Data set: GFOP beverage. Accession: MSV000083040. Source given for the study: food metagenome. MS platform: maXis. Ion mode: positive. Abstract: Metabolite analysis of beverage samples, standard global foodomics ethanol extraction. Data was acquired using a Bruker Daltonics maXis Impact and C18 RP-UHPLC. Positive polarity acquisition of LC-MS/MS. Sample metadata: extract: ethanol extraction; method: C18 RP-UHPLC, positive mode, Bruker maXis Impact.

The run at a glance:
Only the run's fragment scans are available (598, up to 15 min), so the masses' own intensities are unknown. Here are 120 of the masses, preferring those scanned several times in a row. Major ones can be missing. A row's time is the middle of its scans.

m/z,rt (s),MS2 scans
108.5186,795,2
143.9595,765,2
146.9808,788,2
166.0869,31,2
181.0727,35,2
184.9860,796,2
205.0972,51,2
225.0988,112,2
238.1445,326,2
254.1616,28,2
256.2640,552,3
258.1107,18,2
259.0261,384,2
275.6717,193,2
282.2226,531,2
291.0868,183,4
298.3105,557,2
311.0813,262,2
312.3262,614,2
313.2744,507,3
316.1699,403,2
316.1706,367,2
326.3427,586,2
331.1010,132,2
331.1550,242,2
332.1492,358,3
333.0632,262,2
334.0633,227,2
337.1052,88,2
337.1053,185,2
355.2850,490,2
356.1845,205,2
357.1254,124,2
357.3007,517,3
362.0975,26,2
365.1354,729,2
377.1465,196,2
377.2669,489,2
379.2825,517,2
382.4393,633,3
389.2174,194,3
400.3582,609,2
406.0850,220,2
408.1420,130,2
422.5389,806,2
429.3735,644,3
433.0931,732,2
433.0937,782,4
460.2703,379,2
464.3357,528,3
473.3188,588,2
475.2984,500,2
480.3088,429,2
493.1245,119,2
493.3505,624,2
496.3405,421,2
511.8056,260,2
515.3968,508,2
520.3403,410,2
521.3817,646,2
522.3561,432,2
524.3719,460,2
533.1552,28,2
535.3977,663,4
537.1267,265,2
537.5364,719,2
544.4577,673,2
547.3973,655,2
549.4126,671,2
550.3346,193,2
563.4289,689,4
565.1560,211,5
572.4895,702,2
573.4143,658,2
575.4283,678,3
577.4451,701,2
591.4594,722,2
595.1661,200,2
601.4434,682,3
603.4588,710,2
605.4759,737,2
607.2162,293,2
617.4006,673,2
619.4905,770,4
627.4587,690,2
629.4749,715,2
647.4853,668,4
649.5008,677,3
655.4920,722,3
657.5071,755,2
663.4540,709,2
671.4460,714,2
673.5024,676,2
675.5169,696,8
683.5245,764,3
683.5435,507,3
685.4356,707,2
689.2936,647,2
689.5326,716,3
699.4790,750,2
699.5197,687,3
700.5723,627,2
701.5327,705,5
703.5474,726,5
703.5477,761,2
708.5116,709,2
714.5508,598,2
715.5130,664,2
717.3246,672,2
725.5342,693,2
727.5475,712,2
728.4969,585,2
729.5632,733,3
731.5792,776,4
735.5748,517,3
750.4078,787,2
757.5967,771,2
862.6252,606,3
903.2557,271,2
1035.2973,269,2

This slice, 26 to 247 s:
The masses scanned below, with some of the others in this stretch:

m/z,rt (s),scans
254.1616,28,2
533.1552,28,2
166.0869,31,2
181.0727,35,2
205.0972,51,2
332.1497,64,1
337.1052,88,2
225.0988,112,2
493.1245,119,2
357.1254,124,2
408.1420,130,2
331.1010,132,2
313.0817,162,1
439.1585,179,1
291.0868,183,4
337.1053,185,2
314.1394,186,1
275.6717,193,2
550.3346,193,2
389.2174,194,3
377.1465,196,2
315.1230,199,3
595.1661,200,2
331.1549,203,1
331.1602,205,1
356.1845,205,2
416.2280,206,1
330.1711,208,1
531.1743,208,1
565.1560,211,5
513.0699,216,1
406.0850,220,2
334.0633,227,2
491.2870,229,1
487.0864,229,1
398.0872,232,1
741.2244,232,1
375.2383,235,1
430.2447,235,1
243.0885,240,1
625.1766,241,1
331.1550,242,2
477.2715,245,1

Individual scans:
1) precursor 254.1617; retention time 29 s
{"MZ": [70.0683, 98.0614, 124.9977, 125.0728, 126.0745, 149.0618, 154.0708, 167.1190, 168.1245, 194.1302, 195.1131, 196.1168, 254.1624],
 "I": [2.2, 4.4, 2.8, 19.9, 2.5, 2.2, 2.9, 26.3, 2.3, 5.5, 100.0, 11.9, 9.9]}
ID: Tentatively Verpacamide A, NC(N)=NCCCC1NC(=O)C2CCCN2C1=O or a related isomer (C11H19N5O2, [M+H]+). Class: Carboxylic acids and derivatives. A better scan would help confirm this.
Fragment ions: 98.0614 C5H8NO+ | 167.1190 C9H15N2O+ | 194.1302 C10H16N3O+ | 195.1131 C10H15N2O2+ | 254.1624 C11H20N5O2+ precursor

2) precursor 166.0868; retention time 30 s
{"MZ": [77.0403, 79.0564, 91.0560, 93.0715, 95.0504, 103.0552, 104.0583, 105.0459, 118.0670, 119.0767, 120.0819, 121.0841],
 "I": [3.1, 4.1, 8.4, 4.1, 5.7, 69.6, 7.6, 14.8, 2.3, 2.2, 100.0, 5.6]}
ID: Ion formula C9H12NO2+; adduct and structure open. A better scan would help confirm this.
Fragment ions: 95.0504 C6H7O+ | 103.0552 C8H7+ | 120.0819 C8H10N+

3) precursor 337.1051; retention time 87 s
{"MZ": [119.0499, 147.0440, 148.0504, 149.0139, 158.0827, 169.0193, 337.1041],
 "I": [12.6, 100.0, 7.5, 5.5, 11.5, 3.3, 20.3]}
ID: [M+Na]+ of C18H18O5, probably Diethylene glycol dibenzoate, O=C(OCCOCCOC(=O)c1ccccc1)c1ccccc1. Another ion of the same compound would help confirm this.
Fragment ions: 119.0499 C8H7O+ | 147.0440 C9H7O2+ | 337.1041 C18H18NaO5+ precursor

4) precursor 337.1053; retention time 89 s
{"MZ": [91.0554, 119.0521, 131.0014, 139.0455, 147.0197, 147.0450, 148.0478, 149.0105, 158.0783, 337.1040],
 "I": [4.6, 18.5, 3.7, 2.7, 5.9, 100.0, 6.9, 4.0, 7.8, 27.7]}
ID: [M+Na]+ of C18H18O5, probably Diethylene glycol dibenzoate, O=C(OCCOCCOC(=O)c1ccccc1)c1ccccc1. Another ion of the same compound would help confirm this.
Fragment ions: 91.0554 C7H7+ | 147.0450 C9H7O2+ | 337.1040 C18H18NaO5+ precursor

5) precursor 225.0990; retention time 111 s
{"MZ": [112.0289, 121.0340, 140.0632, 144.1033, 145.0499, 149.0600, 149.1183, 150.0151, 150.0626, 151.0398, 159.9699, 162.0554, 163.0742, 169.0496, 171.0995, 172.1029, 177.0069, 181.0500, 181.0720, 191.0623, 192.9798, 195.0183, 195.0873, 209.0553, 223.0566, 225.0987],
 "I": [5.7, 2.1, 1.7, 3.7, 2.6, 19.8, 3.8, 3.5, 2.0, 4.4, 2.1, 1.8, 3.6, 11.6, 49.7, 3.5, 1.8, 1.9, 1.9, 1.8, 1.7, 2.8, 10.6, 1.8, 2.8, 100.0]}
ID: Ion formula C9H13N4O3+; adduct and structure open. A better scan would help confirm this.

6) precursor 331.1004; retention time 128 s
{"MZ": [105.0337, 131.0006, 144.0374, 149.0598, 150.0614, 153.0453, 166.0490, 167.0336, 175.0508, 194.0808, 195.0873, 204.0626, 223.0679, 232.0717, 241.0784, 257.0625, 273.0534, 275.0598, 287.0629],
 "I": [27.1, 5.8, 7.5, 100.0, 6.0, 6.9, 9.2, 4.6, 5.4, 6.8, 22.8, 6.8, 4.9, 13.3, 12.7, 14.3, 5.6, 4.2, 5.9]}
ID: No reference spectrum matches. No formula scored well.

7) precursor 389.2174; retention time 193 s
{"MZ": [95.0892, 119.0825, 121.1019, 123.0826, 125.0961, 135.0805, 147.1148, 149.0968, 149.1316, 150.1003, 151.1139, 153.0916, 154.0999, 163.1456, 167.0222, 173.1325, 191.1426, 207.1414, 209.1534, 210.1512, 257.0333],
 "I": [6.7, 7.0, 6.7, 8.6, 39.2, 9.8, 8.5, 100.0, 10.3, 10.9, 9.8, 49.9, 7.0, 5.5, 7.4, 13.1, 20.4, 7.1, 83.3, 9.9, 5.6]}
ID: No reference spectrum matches. No formula scored well. Neutral losses: C6H12O6 to 209.1534. Fragments with one fitting formula: 173.1325 C13H17+, 149.0968 C10H13O+, 121.1019 C9H13+, 119.0825 C4H11N2O2+.

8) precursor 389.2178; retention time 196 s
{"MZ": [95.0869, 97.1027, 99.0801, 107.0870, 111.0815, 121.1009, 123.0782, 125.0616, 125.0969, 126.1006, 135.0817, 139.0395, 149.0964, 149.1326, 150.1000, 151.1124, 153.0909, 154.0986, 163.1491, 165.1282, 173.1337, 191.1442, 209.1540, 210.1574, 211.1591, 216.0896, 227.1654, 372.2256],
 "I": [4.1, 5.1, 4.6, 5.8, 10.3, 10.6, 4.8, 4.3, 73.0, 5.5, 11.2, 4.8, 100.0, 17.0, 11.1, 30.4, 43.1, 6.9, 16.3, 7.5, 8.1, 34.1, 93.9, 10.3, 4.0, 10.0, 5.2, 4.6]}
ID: Ion C19H33O8+, likely [M+H]+ of C19H32O8; structure open. Class: Fatty Acyls.
Fragment ions: 95.0869 C7H11+ | 99.0801 C6H11O+ | 111.0815 C7H11O+ | 121.1009 C9H13+ | 125.0969 C8H13O+ | 135.0817 C9H11O+ | 139.0395 C7H7O3+ | 149.0964 C10H13O+ | 149.1326 C11H17+ | 151.1124 C10H15O+ | 153.0909 C9H13O2+ | 163.1491 C12H19+ | 165.1282 C11H17O+ | 173.1337 C13H17+ | 191.1442 C13H19O+ | 209.1540 C13H21O2+ | 227.1654 C13H23O3+

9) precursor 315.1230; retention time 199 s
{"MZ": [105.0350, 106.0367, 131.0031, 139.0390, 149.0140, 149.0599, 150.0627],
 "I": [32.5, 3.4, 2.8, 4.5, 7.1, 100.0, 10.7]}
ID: [M+H]+ of C18H18O5, probably Diethylene glycol dibenzoate, O=C(OCCOCCOC(=O)c1ccccc1)c1ccccc1. A better scan would help confirm this.
Possible structures for C18H18O5 [M+H]+ (probability): Diethylene glycol dibenzoate, O=C(OCCOCCOC(=O)c1ccccc1)c1ccccc1 77% | not listed 23%
Fragment ions: 105.0350 C7H5O+ benzoyl | 139.0390 C7H7O3+ | 149.0599 C9H9O2+ (*CCOC(=O)c1ccccc1)

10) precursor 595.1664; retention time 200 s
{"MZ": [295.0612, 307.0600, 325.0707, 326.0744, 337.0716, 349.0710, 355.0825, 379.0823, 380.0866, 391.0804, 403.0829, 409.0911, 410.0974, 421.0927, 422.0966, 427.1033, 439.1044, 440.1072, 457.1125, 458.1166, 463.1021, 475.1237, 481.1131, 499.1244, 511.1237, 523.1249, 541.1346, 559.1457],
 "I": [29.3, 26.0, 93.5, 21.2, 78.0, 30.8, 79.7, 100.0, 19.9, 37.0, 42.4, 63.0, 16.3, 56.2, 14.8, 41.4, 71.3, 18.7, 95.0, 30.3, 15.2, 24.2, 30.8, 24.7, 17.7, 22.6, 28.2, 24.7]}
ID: Ion formula C27H31O15+; adduct and structure open.

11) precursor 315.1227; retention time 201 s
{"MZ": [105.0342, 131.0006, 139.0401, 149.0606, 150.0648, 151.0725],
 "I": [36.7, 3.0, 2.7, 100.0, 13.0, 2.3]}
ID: Likely Diethylene glycol dibenzoate, O=C(OCCOCCOC(=O)c1ccccc1)c1ccccc1 or a close isomer (C18H18O5, [M+H]+).
Possible structures for C18H18O5 [M+H]+ (probability): Diethylene glycol dibenzoate, O=C(OCCOCCOC(=O)c1ccccc1)c1ccccc1 42% | not listed 58%
Fragment ions: 105.0342 C7H5O+ | 149.0606 C9H9O2+

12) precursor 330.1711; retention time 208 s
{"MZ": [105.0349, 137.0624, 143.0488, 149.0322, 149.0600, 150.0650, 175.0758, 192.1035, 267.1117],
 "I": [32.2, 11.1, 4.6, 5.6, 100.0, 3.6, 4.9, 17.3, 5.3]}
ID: Ion formula probably C19H24NO4+.
Fragment ions: 105.0349 C7H5O+ | 143.0488 C10H7O+ | 149.0600 C9H9O2+ | 175.0758 C11H11O2+ | 192.1035 C11H14NO2+

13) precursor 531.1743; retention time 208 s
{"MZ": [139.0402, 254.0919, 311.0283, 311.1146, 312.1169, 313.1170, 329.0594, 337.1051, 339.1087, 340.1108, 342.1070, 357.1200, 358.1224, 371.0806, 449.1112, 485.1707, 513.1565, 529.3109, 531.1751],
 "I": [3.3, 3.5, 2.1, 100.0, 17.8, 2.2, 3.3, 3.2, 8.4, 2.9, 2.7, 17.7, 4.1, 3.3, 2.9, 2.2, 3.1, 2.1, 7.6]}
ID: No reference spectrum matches. Formula candidates: C25H31N4O5S2+, score 0.08.

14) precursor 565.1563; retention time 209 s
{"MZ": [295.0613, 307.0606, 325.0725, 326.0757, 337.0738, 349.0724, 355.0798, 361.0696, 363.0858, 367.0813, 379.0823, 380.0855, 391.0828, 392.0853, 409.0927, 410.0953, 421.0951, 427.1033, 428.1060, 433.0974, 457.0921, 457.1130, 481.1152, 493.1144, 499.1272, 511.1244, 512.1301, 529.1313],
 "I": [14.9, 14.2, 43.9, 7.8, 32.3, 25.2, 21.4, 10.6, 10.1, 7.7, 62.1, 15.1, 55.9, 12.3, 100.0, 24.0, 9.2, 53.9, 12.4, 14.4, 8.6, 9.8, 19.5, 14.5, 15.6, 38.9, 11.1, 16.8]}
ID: Ion formula C26H29O14+; adduct and structure open.

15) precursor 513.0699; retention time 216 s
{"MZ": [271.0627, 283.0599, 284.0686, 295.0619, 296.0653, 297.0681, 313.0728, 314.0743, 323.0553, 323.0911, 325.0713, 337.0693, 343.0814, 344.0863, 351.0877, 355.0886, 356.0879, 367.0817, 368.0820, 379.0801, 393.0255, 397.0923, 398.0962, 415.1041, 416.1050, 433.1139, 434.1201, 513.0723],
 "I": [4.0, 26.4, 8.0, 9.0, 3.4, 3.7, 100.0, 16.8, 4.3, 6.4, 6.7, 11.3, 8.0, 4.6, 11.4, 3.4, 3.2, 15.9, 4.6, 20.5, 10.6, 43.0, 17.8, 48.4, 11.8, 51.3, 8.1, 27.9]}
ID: Ion C21H21O13S+, likely [M+H]+ of C21H20O13S; structure open.
Fragment ions: 295.0619 C17H11O5+ | 313.0728 C17H13O6+ | 323.0553 C18H11O6+ | 325.0713 C18H13O6+ | 343.0814 C18H15O7+ | 351.0877 C20H15O6+ | 367.0817 C20H15O7+ | 415.1041 C21H19O9+ | 433.1139 C21H21O10+ | 513.0723 C21H21O13S+ precursor

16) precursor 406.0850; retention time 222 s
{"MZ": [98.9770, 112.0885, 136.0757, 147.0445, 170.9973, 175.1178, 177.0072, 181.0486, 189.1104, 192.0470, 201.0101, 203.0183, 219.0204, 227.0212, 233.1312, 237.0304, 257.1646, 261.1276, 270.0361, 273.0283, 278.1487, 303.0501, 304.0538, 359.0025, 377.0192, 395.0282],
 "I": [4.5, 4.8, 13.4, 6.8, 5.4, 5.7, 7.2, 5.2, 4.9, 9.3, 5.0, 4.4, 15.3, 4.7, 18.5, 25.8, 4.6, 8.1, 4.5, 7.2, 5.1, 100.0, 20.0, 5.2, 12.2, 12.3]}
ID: Best formula C19H14F3N3O2S as [M+H]+; not identified further.
Fragment ions: 136.0757 C8H10NO+ | 147.0445 C9H7O2+ | 192.0470 C10H7FNO2+ | 270.0361 C15H6F2NO2+ | 303.0501 C16H8F3NO2+•

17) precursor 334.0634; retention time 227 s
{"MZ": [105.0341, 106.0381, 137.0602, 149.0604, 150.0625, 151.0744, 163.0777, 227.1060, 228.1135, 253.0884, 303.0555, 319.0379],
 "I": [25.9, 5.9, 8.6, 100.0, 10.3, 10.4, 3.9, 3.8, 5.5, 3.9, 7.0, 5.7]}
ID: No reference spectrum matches. No formula scored well.

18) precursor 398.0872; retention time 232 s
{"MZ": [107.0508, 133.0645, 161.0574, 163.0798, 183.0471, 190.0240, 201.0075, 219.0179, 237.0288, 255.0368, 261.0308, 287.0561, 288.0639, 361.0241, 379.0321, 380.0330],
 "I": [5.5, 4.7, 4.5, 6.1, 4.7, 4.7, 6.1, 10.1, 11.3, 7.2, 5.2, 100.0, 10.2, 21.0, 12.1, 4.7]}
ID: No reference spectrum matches. Formula candidates: C17H16F3N3O3P+, score 0.10.

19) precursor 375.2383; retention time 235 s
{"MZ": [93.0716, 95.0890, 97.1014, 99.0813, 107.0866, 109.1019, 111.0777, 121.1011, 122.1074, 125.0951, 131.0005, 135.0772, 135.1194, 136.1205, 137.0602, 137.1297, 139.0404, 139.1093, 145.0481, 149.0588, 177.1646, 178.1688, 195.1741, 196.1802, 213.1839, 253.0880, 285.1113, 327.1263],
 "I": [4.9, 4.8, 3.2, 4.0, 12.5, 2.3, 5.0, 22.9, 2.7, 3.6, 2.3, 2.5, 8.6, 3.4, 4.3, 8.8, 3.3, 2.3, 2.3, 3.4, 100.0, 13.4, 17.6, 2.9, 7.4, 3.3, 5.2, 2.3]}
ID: Level 2: Linarionoside B | C19H34O7 | [M+H]+ | CC1=C(CCC(C)OC2OC(CO)C(O)C(O)C2O)C(C)(C)CC(O)C1 Isomers are not excluded. Class: Lipids and lipid-like molecules > Fatty Acyls.
Fragment ions: 97.1014 C7H13+ | 99.0813 C6H11O+ | 107.0866 C8H11+ | 109.1019 C8H13+ | 121.1011 C9H13+ | 177.1646 C13H21+

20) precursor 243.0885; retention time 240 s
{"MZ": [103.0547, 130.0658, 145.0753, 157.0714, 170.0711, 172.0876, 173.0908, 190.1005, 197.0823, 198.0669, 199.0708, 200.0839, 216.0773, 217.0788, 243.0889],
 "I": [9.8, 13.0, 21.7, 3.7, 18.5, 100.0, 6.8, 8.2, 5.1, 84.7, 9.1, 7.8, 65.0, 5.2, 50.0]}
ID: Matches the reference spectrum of lumichrome. Formula C12H10N4O2, ion [M+H]+, structure Cc1cc2nc3nc(O)nc(O)c3nc2cc1C. (Pteridines and derivatives).
Fragment ions: 103.0547 C8H7+ | 130.0658 C9H8N+ | 170.0711 C10H8N3+ | 172.0876 C10H10N3+ | 197.0823 C11H9N4+ | 198.0669 C11H8N3O+ | 216.0773 C11H10N3O2+ | 243.0889 C12H11N4O2+ precursor

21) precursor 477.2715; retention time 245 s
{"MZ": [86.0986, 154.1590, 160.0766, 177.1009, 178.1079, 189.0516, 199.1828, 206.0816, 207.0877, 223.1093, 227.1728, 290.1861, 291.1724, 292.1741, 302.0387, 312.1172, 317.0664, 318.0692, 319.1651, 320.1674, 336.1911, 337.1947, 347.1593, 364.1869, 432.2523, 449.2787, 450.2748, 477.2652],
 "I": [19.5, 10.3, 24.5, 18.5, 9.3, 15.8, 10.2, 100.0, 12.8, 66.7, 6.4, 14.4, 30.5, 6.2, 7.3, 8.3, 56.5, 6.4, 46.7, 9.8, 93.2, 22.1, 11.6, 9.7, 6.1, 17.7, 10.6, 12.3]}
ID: Ion C24H37N4O6+, likely [M+H]+ of C24H36N4O6; structure open. Class: Carboxylic acids and derivatives.
Fragment ions: 154.1590 C10H20N+ | 160.0766 C10H10NO+ | 178.1079 C7H16NO4+ | 189.0516 C6H9N2O5+ | 206.0816 C11H12NO3+ | 223.1093 C11H15N2O3+ | 291.1724 C16H23N2O3+ | 364.1869 C18H26N3O5+ | 432.2523 C23H34N3O5+ | 449.2787 C23H37N4O5+

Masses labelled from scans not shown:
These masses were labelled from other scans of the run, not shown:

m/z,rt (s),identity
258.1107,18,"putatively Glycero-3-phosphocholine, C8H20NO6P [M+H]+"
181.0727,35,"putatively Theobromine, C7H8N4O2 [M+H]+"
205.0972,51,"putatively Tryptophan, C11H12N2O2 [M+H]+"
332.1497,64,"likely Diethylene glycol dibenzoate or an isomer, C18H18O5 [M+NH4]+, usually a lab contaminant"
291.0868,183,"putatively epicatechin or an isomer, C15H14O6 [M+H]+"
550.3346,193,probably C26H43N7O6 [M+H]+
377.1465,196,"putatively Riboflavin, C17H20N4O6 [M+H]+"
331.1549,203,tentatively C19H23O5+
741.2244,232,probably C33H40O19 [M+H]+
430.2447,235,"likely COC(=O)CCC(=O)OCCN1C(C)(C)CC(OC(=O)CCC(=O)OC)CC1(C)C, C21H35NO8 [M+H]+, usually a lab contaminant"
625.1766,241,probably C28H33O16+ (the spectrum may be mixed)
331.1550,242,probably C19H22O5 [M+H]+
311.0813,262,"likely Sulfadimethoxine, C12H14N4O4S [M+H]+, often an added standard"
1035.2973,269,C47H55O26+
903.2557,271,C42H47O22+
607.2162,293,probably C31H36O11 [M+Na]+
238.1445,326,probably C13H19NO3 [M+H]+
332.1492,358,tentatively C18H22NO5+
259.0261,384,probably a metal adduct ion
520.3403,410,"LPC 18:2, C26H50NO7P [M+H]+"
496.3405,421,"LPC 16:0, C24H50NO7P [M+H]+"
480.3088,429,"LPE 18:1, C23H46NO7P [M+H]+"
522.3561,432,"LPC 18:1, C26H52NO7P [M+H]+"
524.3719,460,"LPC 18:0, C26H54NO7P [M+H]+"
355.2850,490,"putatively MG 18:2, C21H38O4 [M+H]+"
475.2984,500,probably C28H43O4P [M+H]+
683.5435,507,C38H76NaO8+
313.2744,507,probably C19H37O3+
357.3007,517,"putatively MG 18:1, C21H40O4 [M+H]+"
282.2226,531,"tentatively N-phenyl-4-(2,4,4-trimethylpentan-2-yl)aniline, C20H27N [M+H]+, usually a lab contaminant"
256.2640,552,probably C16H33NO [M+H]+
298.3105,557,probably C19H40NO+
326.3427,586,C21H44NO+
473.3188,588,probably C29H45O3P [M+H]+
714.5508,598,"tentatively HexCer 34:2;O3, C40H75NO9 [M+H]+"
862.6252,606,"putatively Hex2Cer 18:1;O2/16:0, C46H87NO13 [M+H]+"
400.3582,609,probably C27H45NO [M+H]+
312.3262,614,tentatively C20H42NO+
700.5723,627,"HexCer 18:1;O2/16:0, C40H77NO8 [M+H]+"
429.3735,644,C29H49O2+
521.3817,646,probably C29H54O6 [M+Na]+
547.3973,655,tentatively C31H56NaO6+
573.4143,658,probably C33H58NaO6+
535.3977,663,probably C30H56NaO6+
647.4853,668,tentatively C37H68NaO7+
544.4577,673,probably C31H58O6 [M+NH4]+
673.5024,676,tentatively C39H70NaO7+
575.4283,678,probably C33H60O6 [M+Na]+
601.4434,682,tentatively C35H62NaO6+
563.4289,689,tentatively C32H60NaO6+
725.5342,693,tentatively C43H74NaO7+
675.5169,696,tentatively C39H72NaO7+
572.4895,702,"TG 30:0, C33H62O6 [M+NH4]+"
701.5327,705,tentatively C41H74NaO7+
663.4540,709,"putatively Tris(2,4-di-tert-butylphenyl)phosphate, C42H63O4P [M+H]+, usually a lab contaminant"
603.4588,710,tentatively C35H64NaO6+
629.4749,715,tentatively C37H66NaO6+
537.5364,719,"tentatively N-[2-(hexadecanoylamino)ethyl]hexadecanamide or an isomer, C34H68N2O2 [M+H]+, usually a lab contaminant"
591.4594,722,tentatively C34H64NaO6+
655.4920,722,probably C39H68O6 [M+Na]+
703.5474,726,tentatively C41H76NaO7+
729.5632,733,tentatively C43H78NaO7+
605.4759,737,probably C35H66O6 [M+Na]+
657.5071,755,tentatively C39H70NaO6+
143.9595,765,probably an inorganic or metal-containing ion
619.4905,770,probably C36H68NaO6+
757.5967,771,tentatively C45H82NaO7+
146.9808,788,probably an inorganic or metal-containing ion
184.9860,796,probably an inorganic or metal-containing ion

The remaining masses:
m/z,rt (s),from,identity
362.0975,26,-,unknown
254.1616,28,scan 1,"tentatively Verpacamide A or an isomer, C11H19N5O2 [M+H]+"
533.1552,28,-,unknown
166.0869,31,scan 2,probably C9H12NO2+
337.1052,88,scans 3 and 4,"likely Diethylene glycol dibenzoate, C18H18O5 [M+Na]+, usually a lab contaminant"
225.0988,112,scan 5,probably C9H13N4O3+
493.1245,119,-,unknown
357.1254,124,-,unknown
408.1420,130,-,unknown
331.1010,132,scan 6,unknown
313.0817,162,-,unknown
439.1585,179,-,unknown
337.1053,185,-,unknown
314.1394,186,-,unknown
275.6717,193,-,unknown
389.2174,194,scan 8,probably C19H32O8 [M+H]+
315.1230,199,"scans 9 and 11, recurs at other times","likely Diethylene glycol dibenzoate, C18H18O5 [M+H]+, usually a lab contaminant (perhaps background, or a peak's tail)"
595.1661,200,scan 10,probably C27H31O15+
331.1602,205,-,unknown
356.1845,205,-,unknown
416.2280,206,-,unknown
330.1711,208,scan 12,tentatively C19H24NO4+
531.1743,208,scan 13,unknown
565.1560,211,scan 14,probably C26H29O14+
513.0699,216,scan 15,probably C21H20O13S [M+H]+
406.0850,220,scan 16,probably C19H14F3N3O2S [M+H]+
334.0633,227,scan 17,unknown
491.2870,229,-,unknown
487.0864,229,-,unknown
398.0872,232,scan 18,unknown
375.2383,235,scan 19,"putatively Linarionoside B or an isomer, C19H34O7 [M+H]+"
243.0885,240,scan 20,"putatively lumichrome, C12H10N4O2 [M+H]+"
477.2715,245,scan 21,probably C24H36N4O6 [M+H]+
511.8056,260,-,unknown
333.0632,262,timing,"probably [M+Na]+ of the molecule that gives 311.0813 (likely Sulfadimethoxine), often an added standard"
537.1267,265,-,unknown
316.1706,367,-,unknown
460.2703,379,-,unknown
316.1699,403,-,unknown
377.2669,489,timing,probably [M+Na]+ of the molecule that gives 355.2850 (putatively MG 18:2)
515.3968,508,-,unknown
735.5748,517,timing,probably [2M+Na]+ of the molecule that gives 357.3007 (putatively MG 18:1)
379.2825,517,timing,probably [M+Na]+ of the molecule that gives 357.3007 (putatively MG 18:1)
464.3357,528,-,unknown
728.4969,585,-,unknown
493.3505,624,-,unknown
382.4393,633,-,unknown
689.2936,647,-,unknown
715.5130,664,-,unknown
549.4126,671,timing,probably [M+Na]+ of the molecule that gives 544.4577 (C31H58O6)
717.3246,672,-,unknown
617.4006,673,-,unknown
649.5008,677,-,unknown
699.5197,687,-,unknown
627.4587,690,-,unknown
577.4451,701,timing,probably [M+Na]+ of the molecule that gives 572.4895 (TG 30:0)
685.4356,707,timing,"probably [M+Na]+ of the molecule that gives 663.4540 (putatively Tris(2,4-di-tert-butylphenyl)phosphate), usually a lab contaminant"
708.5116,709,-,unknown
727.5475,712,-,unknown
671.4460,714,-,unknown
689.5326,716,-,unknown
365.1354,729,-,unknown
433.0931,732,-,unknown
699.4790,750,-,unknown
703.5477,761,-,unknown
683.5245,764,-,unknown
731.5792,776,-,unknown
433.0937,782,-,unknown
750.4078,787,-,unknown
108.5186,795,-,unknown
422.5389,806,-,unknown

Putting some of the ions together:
- At 262 s, 2 masses probably come from one molecule, likely Sulfadimethoxine (C12H14N4O4S), often an added standard: 311.0813 [M+H]+ and 333.0632 [M+Na]+.
- At 490 s, 2 masses probably come from one molecule, putatively MG 18:2 (C21H38O4): 355.2850 [M+H]+ and 377.2669 [M+Na]+.
- At 517 s, 3 masses probably come from one molecule, putatively MG 18:1 (C21H40O4): 357.3007 [M+H]+, 379.2825 [M+Na]+ and 735.5748 [2M+Na]+.
- At 673 s, 2 masses probably come from one molecule, C31H58O6: 544.4577 [M+NH4]+ and 549.4126 [M+Na]+.
- At 702 s, 2 masses probably come from one molecule, TG 30:0 (C33H62O6): 572.4895 [M+NH4]+ and 577.4451 [M+Na]+.
- At 709 s, 2 masses probably come from one molecule, putatively Tris(2,4-di-tert-butylphenyl)phosphate (C42H63O4P), usually a lab contaminant: 663.4540 [M+H]+ and 685.4356 [M+Na]+.